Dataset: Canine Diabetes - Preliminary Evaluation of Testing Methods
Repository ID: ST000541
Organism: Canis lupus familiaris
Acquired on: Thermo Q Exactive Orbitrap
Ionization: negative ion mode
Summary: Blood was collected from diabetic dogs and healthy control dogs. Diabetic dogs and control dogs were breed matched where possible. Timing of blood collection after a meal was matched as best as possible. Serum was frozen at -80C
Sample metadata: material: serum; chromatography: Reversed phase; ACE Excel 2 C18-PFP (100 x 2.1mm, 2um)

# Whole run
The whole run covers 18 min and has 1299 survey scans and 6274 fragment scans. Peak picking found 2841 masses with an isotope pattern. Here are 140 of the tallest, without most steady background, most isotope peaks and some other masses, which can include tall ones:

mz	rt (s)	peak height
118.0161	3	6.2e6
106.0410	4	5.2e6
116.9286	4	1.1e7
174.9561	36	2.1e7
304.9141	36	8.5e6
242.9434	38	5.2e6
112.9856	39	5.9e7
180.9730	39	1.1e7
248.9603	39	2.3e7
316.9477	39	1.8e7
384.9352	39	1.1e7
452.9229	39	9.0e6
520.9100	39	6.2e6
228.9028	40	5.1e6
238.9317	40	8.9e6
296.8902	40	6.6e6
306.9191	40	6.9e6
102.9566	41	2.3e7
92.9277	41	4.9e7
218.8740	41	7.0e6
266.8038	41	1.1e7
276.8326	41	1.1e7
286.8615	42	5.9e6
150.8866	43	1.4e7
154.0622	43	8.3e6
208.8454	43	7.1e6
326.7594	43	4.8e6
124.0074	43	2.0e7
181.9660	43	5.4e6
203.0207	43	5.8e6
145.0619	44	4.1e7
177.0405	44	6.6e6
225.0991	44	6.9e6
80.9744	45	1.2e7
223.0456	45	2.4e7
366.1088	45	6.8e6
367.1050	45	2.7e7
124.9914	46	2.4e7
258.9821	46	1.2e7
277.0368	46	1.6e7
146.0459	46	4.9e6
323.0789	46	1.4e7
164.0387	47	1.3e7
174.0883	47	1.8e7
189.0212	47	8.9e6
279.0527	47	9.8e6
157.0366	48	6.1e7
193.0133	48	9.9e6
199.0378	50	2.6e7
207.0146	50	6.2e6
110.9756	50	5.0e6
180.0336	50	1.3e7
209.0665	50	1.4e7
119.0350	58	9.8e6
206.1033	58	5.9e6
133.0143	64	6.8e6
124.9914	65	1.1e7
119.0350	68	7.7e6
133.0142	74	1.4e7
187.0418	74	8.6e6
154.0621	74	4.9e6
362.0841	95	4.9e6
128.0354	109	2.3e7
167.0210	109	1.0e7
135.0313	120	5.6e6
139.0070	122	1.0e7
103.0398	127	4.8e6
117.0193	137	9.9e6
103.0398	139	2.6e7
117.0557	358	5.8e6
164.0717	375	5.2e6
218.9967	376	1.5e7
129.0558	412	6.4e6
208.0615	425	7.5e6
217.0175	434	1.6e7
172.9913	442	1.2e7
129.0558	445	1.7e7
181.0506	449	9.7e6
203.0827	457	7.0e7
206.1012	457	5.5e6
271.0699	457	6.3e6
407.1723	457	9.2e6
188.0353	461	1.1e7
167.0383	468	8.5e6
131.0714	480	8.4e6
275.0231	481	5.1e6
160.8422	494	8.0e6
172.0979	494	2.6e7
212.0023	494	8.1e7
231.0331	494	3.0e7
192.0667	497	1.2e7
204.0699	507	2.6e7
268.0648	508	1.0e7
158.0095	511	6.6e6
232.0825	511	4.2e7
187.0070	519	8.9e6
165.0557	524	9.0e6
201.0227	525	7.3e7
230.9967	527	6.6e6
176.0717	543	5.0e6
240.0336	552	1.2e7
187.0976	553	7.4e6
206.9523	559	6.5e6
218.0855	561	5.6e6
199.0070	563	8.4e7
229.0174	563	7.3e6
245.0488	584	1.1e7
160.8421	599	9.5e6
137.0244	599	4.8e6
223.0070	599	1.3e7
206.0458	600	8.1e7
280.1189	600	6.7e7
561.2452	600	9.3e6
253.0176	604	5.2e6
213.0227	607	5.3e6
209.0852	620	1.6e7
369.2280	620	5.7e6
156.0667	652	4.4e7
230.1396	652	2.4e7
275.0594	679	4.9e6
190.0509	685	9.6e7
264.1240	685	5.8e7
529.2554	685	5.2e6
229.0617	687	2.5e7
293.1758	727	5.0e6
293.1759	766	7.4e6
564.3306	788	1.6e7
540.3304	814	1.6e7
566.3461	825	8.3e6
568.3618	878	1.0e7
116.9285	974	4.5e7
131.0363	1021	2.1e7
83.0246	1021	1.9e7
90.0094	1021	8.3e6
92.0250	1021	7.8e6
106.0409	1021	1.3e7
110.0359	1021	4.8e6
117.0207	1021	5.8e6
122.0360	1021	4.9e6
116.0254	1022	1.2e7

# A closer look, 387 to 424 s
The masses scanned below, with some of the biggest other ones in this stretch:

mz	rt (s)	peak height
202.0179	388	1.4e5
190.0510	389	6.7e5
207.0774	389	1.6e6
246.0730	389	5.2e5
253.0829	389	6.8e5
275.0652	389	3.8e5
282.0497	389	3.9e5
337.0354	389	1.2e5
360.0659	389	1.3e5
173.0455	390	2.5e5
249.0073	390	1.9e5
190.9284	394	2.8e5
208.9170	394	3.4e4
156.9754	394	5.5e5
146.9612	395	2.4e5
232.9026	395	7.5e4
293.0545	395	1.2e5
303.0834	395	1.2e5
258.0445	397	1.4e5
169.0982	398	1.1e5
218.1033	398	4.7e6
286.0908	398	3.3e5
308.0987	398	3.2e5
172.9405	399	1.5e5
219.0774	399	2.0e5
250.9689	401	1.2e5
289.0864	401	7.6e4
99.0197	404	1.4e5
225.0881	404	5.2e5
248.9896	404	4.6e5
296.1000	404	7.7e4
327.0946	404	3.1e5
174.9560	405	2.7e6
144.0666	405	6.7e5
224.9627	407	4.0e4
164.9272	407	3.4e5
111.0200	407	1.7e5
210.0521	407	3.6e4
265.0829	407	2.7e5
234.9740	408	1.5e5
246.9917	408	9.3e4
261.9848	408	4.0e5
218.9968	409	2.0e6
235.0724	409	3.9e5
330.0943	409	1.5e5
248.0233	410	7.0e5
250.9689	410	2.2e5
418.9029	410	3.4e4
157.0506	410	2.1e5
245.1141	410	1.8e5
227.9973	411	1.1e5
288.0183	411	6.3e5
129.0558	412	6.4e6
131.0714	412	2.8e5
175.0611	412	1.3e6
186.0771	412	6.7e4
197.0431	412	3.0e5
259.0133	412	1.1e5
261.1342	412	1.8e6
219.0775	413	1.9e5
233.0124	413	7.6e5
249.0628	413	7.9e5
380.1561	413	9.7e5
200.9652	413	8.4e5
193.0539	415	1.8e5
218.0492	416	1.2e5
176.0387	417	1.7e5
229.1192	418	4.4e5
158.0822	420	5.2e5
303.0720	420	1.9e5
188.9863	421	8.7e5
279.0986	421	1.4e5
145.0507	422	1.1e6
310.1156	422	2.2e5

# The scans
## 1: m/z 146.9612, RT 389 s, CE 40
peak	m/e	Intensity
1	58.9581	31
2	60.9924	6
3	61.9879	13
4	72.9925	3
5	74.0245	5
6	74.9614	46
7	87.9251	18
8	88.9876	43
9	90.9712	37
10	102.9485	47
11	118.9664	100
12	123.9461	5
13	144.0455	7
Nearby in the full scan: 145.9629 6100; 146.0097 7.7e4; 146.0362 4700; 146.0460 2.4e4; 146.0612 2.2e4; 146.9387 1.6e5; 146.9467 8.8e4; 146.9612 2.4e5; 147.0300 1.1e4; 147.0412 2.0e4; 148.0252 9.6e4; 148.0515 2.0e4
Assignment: Reads as inorganic or metal-containing ion. The spectrum may be mixed.

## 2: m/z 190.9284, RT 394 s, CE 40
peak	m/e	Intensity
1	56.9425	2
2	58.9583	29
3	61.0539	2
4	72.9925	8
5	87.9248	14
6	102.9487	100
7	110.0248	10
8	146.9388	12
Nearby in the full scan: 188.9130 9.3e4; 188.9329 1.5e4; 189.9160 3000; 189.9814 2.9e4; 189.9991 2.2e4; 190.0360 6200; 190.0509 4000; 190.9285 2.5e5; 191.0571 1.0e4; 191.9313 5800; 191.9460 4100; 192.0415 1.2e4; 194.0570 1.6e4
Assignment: Reads as inorganic or metal-containing ion.

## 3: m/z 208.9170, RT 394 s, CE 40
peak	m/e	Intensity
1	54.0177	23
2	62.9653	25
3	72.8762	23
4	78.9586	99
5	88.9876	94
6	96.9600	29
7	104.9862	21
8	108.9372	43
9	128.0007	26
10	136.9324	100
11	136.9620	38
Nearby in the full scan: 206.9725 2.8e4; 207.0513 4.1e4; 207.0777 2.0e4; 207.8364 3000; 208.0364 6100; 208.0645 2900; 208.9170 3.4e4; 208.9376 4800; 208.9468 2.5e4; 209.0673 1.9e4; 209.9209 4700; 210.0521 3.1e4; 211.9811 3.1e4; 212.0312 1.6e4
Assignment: Reads as inorganic or metal-containing ion. The spectrum may be mixed.

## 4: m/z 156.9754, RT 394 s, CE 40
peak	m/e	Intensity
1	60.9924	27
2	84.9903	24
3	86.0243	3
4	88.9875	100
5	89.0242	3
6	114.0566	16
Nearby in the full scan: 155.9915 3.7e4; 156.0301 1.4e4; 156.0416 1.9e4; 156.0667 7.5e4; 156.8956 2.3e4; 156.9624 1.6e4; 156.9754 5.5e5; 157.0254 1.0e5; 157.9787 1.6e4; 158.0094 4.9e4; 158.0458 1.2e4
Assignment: Likely magnesium adduct ion: MgC5H2O3Na-.

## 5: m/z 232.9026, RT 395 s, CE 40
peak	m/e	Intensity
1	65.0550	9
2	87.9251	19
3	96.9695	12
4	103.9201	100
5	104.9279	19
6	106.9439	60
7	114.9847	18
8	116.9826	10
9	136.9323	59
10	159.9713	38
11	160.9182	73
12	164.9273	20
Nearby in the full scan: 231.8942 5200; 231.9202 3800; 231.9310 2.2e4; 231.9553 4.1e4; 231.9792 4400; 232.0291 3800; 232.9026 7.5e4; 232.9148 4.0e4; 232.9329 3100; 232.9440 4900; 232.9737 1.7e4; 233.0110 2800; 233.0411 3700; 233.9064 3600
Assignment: Reads as inorganic or metal-containing ion. The spectrum may be mixed.

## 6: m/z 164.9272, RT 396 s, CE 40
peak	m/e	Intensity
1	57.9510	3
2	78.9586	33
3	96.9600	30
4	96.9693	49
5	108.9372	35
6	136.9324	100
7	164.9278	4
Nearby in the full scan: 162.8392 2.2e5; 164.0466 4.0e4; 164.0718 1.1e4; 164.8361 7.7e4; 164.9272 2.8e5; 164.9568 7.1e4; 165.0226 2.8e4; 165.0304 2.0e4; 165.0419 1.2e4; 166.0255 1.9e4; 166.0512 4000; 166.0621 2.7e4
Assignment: Reads as inorganic or metal-containing ion.

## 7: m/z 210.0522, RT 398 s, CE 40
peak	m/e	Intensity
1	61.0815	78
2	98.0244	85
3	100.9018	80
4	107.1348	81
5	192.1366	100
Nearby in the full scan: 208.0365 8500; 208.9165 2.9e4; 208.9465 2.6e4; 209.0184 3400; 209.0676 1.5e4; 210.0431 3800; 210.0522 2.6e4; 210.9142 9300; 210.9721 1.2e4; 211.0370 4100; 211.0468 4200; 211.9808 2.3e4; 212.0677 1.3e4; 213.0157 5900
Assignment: Best ion formula, uncertain: C8H8N3O4-. Much of the strong signal is not assigned to this ion.

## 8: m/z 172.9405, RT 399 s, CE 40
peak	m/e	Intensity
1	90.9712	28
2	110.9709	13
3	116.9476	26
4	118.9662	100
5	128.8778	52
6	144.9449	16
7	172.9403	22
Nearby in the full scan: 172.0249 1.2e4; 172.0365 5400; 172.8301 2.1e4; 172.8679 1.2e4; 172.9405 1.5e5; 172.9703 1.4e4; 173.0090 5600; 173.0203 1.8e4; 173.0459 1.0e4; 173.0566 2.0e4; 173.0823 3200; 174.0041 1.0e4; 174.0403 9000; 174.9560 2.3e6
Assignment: Reads as inorganic or metal-containing ion.

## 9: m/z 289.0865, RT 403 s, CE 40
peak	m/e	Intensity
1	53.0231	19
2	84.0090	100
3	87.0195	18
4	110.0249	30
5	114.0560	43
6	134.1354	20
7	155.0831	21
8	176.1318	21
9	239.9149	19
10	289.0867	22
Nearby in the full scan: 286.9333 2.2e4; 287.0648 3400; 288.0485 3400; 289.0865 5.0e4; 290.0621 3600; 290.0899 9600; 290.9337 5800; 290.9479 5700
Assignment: Ranked ion formulas (unconfirmed): C11H17N2O5S-, score 0.34.

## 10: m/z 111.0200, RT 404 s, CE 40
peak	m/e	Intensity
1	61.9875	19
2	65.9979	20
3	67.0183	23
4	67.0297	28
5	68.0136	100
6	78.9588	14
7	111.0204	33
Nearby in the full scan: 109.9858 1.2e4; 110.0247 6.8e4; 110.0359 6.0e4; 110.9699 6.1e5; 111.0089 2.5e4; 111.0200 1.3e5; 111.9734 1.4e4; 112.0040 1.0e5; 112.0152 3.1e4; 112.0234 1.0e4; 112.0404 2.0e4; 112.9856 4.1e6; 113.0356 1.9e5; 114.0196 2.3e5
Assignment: The ion is C4H3N2O2-.
Peaks:
65.9979 C3NO- (loss of CH3NO)
67.0297 C3H3N2- (loss of CO2)
68.0136 C3H2NO- (loss of HNCO)
111.0204 precursor

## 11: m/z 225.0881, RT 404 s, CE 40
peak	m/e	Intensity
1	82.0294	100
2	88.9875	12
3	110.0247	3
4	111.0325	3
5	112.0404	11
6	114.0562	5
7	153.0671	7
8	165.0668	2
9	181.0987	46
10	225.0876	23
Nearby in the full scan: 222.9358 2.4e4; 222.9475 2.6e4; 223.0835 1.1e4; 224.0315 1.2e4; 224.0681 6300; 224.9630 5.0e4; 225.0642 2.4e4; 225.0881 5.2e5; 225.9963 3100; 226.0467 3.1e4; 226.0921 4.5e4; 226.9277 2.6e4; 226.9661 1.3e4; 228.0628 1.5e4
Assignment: Likely formula C10H14N2O4 ([M-H]-, ion C10H13N2O4-).
Peaks:
82.0294 C4H4NO- (loss of C6H9NO3)
88.9875 C2HO4- (loss of C8H12N2)
112.0404 C5H6NO2- (loss of C5H7NO2)
114.0562 C5H8NO2- (loss of C5H5NO2)
153.0671 C7H9N2O2- (loss of C3H4O2)
181.0987 C9H13N2O2- (loss of CO2)
225.0876 precursor
Chance of each structure for C10H14N2O4 [M-H]-:
PyroGlu-Pro, O=C1CCC(C(=O)N2CCCC2C(=O)O)N1, p=0.46
O=C(O)C1CCC(=O)N1C(=O)C1CCCN1, p=0.09
CC1NC(C(=O)N2CCCC2C(=O)O)=CO1, p=0.05
Cc1ocnc1C(=O)NC(C(=O)O)C(C)C, p=0.04
Cc1coc(C(=O)NC(C(=O)O)C(C)C)n1, p=0.04
other, p=0.32

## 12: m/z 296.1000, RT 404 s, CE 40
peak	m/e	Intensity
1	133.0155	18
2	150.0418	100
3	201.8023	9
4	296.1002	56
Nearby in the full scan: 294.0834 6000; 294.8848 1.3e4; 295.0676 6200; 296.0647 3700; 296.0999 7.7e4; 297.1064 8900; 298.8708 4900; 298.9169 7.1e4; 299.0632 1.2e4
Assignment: Likely formula C11H15N5O5 ([M-H]-, ion C11H14N5O5-).
Peaks:
150.0418 C5H4N5O- (loss of C6H10O4)
296.1002 precursor

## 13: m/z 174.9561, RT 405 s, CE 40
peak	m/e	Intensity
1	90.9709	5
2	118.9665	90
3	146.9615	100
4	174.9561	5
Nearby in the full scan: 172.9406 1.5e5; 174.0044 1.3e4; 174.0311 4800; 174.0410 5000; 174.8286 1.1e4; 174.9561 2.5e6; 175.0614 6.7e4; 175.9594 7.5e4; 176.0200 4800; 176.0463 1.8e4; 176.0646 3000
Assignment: Likely calcium adduct ion: CaC3H3O6-.

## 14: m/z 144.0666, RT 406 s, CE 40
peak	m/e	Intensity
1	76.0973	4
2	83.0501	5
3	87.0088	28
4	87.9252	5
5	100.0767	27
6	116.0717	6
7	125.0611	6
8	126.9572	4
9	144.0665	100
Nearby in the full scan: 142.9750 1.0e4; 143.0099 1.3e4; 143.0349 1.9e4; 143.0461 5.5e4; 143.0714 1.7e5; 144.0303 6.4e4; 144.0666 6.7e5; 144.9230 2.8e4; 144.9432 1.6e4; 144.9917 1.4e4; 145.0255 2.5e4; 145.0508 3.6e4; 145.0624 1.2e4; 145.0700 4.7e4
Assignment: Likely formula C6H11NO3 ([M-H]-, ion C6H10NO3-).
Peaks:
83.0501 C5H7O- (loss of CH3NO2)
87.0088 C3H3O3- (loss of C3H7N)
100.0767 C5H10NO- (loss of CO2)
116.0717 C5H10NO2- (loss of CO)
144.0665 precursor
Chance of each structure for C6H11NO3 [M-H]-:
4-amino-2-oxohexanoic acid, CCC(N)CC(=O)C(=O)O, p=0.22
other, p=0.78

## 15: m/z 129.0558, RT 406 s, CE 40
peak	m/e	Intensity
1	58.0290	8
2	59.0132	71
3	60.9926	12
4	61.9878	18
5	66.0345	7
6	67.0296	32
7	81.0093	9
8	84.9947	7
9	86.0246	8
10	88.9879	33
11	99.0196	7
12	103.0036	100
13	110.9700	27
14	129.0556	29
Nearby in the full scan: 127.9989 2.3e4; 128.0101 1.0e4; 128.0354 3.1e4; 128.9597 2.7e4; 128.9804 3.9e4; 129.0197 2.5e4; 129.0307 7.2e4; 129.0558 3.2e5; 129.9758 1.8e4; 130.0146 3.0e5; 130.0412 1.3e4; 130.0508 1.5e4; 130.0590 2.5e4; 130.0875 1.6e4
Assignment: The ion is C6H9O3-. This scan alone may not settle the call. Much of the strong signal is not assigned to this ion.

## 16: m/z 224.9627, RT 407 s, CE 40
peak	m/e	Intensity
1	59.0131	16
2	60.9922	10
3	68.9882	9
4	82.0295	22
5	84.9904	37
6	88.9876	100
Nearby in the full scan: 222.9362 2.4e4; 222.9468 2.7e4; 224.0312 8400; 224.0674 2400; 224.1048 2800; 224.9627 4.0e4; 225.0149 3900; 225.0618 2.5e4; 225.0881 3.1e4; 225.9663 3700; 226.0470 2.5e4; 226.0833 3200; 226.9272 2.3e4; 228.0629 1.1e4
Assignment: Best ion formula, uncertain: C6H6ClO5S-. Another ion of the same compound would help confirm this. The spectrum may be mixed.
Peaks:
59.0131 C2H3O2- (loss of C4H3ClO3S)
60.9922 CHO3- (loss of C5H5ClO2S)
88.9876 C2HO4- (loss of C4H5ClOS)

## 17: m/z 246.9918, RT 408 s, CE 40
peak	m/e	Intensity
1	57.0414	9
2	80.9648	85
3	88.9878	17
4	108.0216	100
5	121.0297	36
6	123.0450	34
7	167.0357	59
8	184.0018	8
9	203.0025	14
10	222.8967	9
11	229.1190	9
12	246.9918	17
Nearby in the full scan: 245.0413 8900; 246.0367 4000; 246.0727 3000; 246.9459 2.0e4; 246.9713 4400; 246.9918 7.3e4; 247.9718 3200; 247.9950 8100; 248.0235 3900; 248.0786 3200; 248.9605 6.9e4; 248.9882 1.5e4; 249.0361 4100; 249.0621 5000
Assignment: Likely formula C8H8O7S ([M-H]-, ion C8H7O7S-).
Peaks:
80.9648 HO3S- (loss of C8H6O4)
88.9878 C2HO4- (loss of C6H6O3S)
108.0216 C6H4O2-•
121.0297 C7H5O2- (loss of CH2O5S)
123.0450 C7H7O2- (loss of CO5S)
167.0357 C8H7O4- (loss of SO3)
203.0025 C7H7O5S- (loss of CO2)
246.9918 precursor
Chance of each structure for C8H8O7S [M-H]-:
O=C(O)COc1ccc(OS(=O)(=O)O)cc1 (in silico), p=0.07
O=C(O)Cc1cc(OS(=O)(=O)O)ccc1O (in silico), p=0.03
other, p=0.90

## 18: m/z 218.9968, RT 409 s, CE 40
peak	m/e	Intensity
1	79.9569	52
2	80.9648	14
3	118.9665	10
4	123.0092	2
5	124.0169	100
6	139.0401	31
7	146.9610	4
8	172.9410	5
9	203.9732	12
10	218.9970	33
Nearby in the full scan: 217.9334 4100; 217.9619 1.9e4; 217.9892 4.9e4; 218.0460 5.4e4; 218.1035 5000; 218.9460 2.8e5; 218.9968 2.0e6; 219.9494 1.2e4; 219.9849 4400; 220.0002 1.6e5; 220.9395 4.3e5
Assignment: Likely formula C7H8O6S ([M-H]-, ion C7H7O6S-). Class: Organic sulfuric acids and derivatives.
Peaks:
80.9648 HO3S- (loss of C7H6O3)
124.0169 C6H4O3-•
139.0401 C7H7O3- (loss of SO3)
203.9732 C6H4O6S-•
218.9970 precursor
Chance of each structure for C7H8O6S [M-H]-:
COc1cc(OS(=O)(=O)O)ccc1O (in silico), p=0.13
(4-hydroxy-2-methoxyphenyl) hydrogen sulfate, COc1cc(O)ccc1OS(=O)(=O)O, p=0.09
2-methylpyrogallol sulfate, COc1c(O)cccc1OS(=O)(=O)O, p=0.06
other, p=0.72

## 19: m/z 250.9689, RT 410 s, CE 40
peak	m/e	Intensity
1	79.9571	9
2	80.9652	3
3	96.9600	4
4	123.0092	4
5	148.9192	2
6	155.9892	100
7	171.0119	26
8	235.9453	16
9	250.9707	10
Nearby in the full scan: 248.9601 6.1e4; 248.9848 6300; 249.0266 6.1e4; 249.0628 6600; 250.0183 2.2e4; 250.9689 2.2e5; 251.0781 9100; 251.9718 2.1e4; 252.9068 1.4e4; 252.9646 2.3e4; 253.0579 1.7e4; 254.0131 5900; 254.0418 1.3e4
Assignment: Likely formula C7H8O6S2 ([M-H]-, ion C7H7O6S2-).
Peaks:
155.9892 C6H4O3S-•
171.0119 C7H7O3S- (loss of SO3)
235.9453 C6H4O6S2-•
250.9707 precursor

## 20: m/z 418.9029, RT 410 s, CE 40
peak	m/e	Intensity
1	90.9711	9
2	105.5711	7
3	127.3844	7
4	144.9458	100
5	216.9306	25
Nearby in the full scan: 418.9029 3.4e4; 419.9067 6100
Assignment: Reads as inorganic or metal-containing ion.

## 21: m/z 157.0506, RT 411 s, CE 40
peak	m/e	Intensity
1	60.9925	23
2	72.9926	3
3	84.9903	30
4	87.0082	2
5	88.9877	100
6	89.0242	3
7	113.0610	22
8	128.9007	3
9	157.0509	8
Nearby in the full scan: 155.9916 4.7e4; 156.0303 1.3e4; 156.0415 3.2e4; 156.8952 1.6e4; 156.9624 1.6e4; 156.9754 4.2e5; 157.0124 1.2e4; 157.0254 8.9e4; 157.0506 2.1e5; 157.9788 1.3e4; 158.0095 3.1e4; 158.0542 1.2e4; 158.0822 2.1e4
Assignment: Likely formula C7H10O4 ([M-H]-, ion C7H9O4-).
Peaks:
60.9925 CHO3- (loss of C6H8O)
88.9877 C2HO4- (loss of C5H8)
113.0610 C6H9O2- (loss of CO2)
157.0509 precursor

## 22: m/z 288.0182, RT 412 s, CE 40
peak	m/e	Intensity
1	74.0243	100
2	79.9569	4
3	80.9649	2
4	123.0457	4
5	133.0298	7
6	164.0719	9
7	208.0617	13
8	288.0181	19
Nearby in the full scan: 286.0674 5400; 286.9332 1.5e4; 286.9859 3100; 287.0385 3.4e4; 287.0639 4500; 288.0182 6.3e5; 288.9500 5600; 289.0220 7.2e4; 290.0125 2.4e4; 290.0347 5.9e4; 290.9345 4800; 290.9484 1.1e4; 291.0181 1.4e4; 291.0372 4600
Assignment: Likely formula C10H11NO7S ([M-H]-, ion C10H10NO7S-).
Peaks:
74.0243 C2H4NO2-
133.0298 C8H5O2- (loss of C2H5NO5S)
164.0719 C9H10NO2- (loss of CO5S)
208.0617 C10H10NO4- (loss of SO3)
288.0181 precursor
Chance of each structure for C10H11NO7S [M-H]-:
O=C(O)CNC(=O)Cc1ccc(OS(=O)(=O)O)cc1 (in silico), p=0.17
other, p=0.83

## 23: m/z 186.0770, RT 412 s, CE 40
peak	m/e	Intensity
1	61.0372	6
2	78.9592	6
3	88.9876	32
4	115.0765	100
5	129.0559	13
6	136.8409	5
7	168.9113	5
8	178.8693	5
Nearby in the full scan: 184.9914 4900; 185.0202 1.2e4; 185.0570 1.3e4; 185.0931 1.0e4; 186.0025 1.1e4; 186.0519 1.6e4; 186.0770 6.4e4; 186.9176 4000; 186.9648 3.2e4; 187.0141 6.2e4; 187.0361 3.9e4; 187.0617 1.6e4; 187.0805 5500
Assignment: Likely formula C8H13NO4 ([M-H]-, ion C8H12NO4-). Class: Carboxylic acids and derivatives.
Peaks:
88.9876 C2HO4- (loss of C6H11N)
115.0765 C6H11O2- (loss of C2HNO2)
129.0559 C6H9O3- (loss of C2H3NO)

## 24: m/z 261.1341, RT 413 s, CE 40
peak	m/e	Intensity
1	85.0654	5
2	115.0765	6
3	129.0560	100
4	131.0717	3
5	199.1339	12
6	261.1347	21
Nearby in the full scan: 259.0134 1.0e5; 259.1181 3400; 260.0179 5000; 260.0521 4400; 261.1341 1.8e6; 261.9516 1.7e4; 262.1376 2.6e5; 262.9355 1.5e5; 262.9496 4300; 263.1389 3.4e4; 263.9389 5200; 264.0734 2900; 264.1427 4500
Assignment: Likely formula C12H22O6 ([M-H]-, ion C12H21O6-).
Peaks:
85.0654 C5H9O- (loss of C7H12O5)
115.0765 C6H11O2- (loss of C6H10O4)
129.0560 C6H9O3- (loss of C6H12O3)
199.1339 C11H19O3- (loss of CH2O3)
261.1347 precursor
Chance of each structure for C12H22O6 [M-H]-:
2,3-dihydroxy-2,3-bis(2-methylpropyl)butanedioic acid, CC(C)CC(O)(C(=O)O)C(O)(CC(C)C)C(=O)O, p=0.11
2,3-dibutyl-2,3-dihydroxybutanedioic acid, CCCCC(O)(C(=O)O)C(O)(CCCC)C(=O)O, p=0.11
2,3-di(butan-2-yl)-2,3-dihydroxybutanedioic acid, CCC(C)C(O)(C(=O)O)C(O)(C(=O)O)C(C)CC, p=0.04
other, p=0.74

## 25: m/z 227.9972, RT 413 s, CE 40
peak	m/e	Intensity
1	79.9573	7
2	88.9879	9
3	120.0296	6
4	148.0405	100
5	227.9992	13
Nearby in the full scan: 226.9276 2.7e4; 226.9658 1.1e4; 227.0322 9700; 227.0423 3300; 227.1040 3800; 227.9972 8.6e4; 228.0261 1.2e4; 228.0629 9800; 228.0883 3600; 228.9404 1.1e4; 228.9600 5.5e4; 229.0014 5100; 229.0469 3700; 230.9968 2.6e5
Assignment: Likely formula C8H7NO5S ([M-H]-, ion C8H6NO5S-).
Peaks:
88.9879 C2HO4- (loss of C6H5NOS)
148.0405 C8H6NO2- (loss of SO3)
227.9992 precursor
Chance of each structure for C8H7NO5S [M-H]-:
(5-hydroxy-1H-indol-6-yl) hydrogen sulfate, O=S(=O)(O)Oc1cc2[nH]ccc2cc1O, p=0.08
Cc1nc2cc(S(=O)(=O)O)c(O)cc2o1 (in silico), p=0.07
other, p=0.85

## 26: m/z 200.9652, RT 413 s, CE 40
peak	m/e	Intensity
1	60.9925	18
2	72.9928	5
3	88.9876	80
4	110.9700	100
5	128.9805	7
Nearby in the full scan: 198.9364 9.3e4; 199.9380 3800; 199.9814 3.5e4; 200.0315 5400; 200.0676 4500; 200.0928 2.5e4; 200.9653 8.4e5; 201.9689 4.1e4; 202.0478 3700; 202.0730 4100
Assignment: Reads as inorganic or metal-containing ion.

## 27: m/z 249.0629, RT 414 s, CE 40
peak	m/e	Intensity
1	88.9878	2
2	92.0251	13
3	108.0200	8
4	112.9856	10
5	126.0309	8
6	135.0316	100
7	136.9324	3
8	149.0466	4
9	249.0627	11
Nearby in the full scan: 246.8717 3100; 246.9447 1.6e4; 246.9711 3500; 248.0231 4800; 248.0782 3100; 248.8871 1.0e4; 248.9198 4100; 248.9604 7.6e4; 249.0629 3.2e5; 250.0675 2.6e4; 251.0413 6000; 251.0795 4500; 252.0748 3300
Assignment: Likely formula C10H10N4O4 ([M-H]-, ion C10H9N4O4-).
Peaks:
92.0251 C4H2N3- (loss of C6H7NO4)
108.0200 C4H2N3O- (loss of C6H7NO3)
126.0309 C4H4N3O2- (loss of C6H5NO2)
135.0316 C5H3N4O- (loss of C5H6O3)
149.0466 C6H5N4O- (loss of C4H4O3)
249.0627 precursor

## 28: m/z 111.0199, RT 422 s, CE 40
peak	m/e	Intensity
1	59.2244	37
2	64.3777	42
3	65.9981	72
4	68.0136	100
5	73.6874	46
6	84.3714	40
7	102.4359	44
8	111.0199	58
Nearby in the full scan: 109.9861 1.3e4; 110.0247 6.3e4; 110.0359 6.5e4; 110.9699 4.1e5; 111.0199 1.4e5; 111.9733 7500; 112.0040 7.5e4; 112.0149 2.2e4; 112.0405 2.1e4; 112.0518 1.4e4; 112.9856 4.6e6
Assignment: The ion is C4H3N2O2-. The spectrum may be mixed.

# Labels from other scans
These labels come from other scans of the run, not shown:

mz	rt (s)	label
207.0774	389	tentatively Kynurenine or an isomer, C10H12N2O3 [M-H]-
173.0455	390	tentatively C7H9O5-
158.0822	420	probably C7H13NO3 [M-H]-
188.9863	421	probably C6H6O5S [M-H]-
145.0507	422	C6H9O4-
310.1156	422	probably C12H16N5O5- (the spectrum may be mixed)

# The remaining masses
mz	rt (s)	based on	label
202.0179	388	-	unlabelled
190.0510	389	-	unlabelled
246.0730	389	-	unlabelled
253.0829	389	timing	probably [M+HCOO]- of the molecule that gives 207.0774 (tentatively Kynurenine or an isomer)
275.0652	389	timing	probably [M-H+HCOONa]- of the molecule that gives 207.0774 (tentatively Kynurenine or an isomer)
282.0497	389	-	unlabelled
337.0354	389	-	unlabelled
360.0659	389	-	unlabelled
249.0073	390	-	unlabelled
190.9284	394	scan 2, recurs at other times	probably an inorganic or metal-containing ion (perhaps background, or a peak's tail)
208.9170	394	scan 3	probably an inorganic or metal-containing ion
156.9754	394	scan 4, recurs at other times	probably a magnesium adduct ion (perhaps background, or a peak's tail)
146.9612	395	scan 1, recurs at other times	probably an inorganic or metal-containing ion (perhaps background, or a peak's tail)
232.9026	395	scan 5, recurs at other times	probably an inorganic or metal-containing ion (perhaps background, or a peak's tail)
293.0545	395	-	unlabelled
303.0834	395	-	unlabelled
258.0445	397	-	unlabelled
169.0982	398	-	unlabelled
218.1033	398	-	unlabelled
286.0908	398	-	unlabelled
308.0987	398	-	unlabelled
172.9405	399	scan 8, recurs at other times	probably an inorganic or metal-containing ion (perhaps background, or a peak's tail)
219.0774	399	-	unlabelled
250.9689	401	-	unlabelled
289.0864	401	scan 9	unlabelled
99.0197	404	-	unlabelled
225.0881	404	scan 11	probably C10H14N2O4 [M-H]-
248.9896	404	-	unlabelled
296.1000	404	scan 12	probably C11H15N5O5 [M-H]-
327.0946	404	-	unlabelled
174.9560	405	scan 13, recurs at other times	probably a calcium adduct ion (perhaps background, or a peak's tail)
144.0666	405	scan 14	probably C6H11NO3 [M-H]-
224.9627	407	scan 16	tentatively C6H6ClO5S- (the spectrum may be mixed)
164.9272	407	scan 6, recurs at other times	probably an inorganic or metal-containing ion (perhaps background, or a peak's tail)
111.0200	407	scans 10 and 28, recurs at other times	C4H3N2O2- (perhaps background, or a peak's tail)
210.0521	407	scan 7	tentatively C8H8N3O4- (the spectrum may be mixed)
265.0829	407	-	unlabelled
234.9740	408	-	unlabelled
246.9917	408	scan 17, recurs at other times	probably C8H8O7S [M-H]- (perhaps background, or a peak's tail)
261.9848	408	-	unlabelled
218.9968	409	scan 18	probably C7H8O6S [M-H]-
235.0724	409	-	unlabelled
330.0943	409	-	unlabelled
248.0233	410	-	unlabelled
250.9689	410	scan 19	probably C7H8O6S2 [M-H]-
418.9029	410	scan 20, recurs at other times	probably an inorganic or metal-containing ion (perhaps background, or a peak's tail)
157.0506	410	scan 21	probably C7H10O4 [M-H]-
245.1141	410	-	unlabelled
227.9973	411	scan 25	probably C8H7NO5S [M-H]-
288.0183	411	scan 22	probably C10H11NO7S [M-H]-
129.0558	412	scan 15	probably C6H9O3- (the spectrum may be mixed), which with 175.0611 and 197.0431 fits [M-H]- of C6H10O3
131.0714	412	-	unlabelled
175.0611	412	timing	probably [M+HCOO]- of the molecule that gives 129.0558 (C6H10O3)
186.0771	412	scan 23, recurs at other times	probably C8H13NO4 [M-H]- (perhaps background, or a peak's tail)
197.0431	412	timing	probably [M-H+HCOONa]- of the molecule that gives 129.0558 (C6H10O3)
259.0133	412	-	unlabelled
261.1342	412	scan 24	probably C12H22O6 [M-H]-
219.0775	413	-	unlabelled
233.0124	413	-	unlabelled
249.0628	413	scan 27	probably C10H10N4O4 [M-H]-
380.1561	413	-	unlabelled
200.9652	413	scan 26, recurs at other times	probably an inorganic or metal-containing ion (perhaps background, or a peak's tail)
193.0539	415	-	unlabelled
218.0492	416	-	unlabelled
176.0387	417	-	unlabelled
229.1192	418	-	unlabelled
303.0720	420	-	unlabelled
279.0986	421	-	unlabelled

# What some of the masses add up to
- At 389 s, 3 masses probably come from one molecule, tentatively Kynurenine or an isomer (C10H12N2O3): 207.0774 [M-H]-, 253.0829 [M+HCOO]- and 275.0652 [M-H+HCOONa]-.
- At 412 s, 3 masses probably come from one molecule, C6H10O3: 129.0558 [M-H]-, 175.0611 [M+HCOO]- and 197.0431 [M-H+HCOONa]-.